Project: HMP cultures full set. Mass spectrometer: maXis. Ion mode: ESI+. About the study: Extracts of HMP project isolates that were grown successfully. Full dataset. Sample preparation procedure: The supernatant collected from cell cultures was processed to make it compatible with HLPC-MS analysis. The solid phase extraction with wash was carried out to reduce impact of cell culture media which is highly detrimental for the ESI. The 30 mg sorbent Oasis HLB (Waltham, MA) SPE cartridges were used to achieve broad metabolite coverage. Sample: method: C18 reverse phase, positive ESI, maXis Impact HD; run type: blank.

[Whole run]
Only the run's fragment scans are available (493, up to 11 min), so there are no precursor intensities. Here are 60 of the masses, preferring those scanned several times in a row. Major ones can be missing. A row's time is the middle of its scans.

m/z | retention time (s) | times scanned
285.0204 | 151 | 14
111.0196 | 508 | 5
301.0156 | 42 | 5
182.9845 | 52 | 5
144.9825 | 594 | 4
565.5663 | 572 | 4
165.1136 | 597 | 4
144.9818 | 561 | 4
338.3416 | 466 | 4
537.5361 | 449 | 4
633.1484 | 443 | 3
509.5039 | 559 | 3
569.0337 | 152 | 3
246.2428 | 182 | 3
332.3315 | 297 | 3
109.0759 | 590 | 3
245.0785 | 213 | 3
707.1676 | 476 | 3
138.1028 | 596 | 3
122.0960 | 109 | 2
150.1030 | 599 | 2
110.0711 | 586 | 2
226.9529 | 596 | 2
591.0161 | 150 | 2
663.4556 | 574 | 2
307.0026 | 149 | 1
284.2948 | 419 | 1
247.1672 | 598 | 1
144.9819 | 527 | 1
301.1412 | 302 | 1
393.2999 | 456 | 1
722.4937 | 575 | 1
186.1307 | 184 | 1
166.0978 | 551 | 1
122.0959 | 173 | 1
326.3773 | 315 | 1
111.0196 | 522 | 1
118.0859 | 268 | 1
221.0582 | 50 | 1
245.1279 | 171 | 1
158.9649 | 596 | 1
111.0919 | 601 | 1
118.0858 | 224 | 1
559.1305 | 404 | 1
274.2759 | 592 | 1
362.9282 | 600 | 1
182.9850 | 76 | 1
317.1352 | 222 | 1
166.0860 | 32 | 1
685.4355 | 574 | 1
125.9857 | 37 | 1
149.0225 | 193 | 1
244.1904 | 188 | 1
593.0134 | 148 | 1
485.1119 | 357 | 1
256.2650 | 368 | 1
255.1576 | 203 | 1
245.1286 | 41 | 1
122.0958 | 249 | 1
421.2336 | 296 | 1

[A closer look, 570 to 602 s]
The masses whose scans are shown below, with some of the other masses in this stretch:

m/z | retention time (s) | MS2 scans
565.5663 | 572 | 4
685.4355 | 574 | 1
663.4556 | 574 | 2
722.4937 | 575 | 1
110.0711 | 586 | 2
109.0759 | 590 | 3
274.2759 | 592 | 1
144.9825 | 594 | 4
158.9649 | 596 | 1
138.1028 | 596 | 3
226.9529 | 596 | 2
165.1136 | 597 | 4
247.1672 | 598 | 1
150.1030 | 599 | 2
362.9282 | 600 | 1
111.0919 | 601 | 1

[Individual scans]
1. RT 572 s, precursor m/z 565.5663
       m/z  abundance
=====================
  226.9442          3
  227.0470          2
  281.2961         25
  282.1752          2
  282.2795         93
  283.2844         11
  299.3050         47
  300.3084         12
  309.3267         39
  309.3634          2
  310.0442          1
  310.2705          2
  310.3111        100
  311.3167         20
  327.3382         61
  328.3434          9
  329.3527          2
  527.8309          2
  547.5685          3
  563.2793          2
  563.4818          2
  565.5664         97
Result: [M+H]+ of C36H72N2O2; probably N-[2-(hexadecanoylamino)ethyl]octadecanamide, CCCCCCCCCCCCCCCCCC(=O)NCCNC(=O)CCCCCCCCCCCCCCC or a near isomer.
Peak formulas, by exact mass: 565.5664 = C36H73N2O2+ precursor | 327.3382 = C20H43N2O+ | 310.3111 = C20H40NO+ | 309.3267 = C20H41N2+ | 299.3050 = C18H39N2O+ | 282.2795 = C18H36NO+ | 281.2961 = C18H37N2+

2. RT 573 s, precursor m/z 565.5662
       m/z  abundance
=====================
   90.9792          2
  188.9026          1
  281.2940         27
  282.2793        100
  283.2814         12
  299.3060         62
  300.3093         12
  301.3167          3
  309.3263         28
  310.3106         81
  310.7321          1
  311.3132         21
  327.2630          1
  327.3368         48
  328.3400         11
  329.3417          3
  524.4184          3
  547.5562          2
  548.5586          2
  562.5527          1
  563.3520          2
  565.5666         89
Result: [M+H]+ of C36H72N2O2; probably N-[2-(hexadecanoylamino)ethyl]octadecanamide, CCCCCCCCCCCCCCCCCC(=O)NCCNC(=O)CCCCCCCCCCCCCCC or a near isomer.
Peak formulas, by exact mass: 565.5666 = C36H73N2O2+ precursor | 327.3368 = C20H43N2O+ | 310.3106 = C20H40NO+ | 309.3263 = C20H41N2+ | 299.3060 = C18H39N2O+ | 282.2793 = C18H36NO+ | 281.2940 = C18H37N2+

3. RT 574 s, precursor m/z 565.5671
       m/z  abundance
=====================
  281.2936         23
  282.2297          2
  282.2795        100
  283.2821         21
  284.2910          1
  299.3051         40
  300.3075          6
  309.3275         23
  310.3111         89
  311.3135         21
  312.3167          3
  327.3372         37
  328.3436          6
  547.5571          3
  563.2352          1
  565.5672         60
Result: [M+H]+ of C36H72N2O2; probably N-[2-(hexadecanoylamino)ethyl]octadecanamide, CCCCCCCCCCCCCCCCCC(=O)NCCNC(=O)CCCCCCCCCCCCCCC or a near isomer.
Peak formulas, by exact mass: 565.5672 = C36H73N2O2+ precursor | 327.3372 = C20H43N2O+ | 310.3111 = C20H40NO+ | 309.3275 = C20H41N2+ | 299.3051 = C18H39N2O+ | 282.2795 = C18H36NO+ | 281.2936 = C18H37N2+

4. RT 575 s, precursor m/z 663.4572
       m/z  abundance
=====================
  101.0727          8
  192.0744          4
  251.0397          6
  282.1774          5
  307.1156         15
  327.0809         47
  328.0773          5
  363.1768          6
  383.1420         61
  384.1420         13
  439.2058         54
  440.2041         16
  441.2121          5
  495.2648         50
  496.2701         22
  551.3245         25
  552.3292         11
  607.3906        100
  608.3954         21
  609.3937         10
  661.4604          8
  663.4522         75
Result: Likely Tris(2,4-di-tert-butylphenyl)phosphate, CC(C)(C)c1ccc(OP(=O)(Oc2ccc(C(C)(C)C)cc2C(C)(C)C)Oc2ccc(C(C)(C)C)cc2C(C)(C)C)c(C(C)(C)C)c1 (C42H63O4P, [M+H]+).
Possible structures for C42H63O4P [M+H]+ (probability): Tris(2,4-di-tert-butylphenyl)phosphate, CC(C)(C)c1ccc(OP(=O)(Oc2ccc(C(C)(C)C)cc2C(C)(C)C)Oc2ccc(C(C)(C)C)cc2C(C)(C)C)c(C(C)(C)C)c1 (0.72) | something else (0.28)
Peak formulas, by exact mass: 663.4522 = C42H64O4P+ precursor | 607.3906 = C38H56O4P+ (loss of C4H8) | 551.3245 = C34H48O4P+ | 495.2648 = C30H40O4P+ | 383.1420 = C22H24O4P+

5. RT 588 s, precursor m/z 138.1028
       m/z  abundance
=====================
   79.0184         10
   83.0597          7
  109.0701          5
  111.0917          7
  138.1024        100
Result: Ion C7H12N3+, likely [M+H]+ of C7H11N3; structure open.

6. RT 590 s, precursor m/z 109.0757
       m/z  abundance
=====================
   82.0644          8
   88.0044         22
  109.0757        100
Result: Composition C6H9N2+; not identified further. This scan alone may not settle the call.

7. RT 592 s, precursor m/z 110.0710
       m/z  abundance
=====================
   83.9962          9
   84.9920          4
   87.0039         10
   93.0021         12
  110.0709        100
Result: Tentative composition C5H8N3+.

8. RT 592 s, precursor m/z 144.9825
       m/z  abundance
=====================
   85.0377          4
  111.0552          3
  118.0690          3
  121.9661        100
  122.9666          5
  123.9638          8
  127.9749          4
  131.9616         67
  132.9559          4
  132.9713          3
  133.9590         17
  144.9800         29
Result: Reads as inorganic or metal-containing ion.

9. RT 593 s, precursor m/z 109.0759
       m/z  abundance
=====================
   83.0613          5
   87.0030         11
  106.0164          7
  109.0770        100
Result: Tentative composition C6H9N2+.

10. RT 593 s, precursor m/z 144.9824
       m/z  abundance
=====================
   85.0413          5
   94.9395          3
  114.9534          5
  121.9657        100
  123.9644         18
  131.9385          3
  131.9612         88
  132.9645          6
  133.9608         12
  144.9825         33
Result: Reads as inorganic or metal-containing ion.

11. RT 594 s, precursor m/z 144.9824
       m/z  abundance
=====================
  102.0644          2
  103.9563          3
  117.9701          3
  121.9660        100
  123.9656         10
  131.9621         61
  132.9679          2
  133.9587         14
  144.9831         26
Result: Reads as inorganic or metal-containing ion.

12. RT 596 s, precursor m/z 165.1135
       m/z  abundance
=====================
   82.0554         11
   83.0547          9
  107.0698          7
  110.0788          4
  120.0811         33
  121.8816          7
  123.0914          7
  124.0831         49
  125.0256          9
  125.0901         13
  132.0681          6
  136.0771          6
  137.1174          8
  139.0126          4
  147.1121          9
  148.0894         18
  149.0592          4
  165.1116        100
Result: Tentative composition C8H13N4+. This scan alone may not settle the call.

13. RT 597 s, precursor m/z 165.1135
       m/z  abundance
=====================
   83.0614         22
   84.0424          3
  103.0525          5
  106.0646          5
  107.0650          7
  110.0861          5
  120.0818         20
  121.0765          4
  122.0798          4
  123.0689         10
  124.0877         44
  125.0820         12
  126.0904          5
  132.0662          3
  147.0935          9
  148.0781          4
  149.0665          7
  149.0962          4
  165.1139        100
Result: Composition C8H13N4+; not identified further. This scan alone may not settle the call.

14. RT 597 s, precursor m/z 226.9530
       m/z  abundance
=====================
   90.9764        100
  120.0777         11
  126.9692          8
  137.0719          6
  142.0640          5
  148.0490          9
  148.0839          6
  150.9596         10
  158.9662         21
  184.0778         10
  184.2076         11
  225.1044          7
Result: Reads as salt cluster ion.

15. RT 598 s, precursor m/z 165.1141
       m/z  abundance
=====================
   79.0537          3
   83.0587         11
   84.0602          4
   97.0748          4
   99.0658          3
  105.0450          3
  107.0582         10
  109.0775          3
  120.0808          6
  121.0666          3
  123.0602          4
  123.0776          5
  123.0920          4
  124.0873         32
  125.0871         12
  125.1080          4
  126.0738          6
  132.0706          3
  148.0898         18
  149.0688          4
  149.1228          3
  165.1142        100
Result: Tentative composition C8H13N4+. This scan alone may not settle the call.

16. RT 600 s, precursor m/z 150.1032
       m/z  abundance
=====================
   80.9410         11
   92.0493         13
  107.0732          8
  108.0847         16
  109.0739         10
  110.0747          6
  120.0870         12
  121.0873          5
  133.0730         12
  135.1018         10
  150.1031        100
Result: Tentative composition C8H12N3+.

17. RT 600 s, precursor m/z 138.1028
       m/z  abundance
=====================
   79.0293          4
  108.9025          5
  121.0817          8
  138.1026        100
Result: Composition C7H12N3+; not identified further. This scan alone may not settle the call.

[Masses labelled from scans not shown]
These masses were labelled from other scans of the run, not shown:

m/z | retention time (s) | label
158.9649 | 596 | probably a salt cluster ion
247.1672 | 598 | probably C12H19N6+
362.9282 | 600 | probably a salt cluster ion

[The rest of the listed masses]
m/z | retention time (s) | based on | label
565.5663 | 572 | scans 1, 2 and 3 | likely N-[2-(hexadecanoylamino)ethyl]octadecanamide or an isomer, C36H72N2O2 [M+H]+, usually a lab contaminant
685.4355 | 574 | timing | probably [M+Na]+ of the molecule that gives 663.4556 (likely Tris(2,4-di-tert-butylphenyl)phosphate), usually a lab contaminant
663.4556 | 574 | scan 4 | likely Tris(2,4-di-tert-butylphenyl)phosphate, C42H63O4P [M+H]+, usually a lab contaminant
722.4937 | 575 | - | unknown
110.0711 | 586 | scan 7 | tentatively C5H8N3+
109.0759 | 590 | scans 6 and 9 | probably C6H9N2+
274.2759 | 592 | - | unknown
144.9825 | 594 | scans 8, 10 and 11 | probably an inorganic or metal-containing ion
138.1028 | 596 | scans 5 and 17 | probably C7H11N3 [M+H]+
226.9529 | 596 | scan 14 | probably a salt cluster ion
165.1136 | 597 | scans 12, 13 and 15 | tentatively C8H13N4+
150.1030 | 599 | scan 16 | tentatively C8H12N3+
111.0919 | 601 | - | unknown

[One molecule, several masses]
- At 574 s, 2 masses probably come from one molecule, likely Tris(2,4-di-tert-butylphenyl)phosphate (C42H63O4P), usually a lab contaminant: 663.4556 [M+H]+ and 685.4355 [M+Na]+.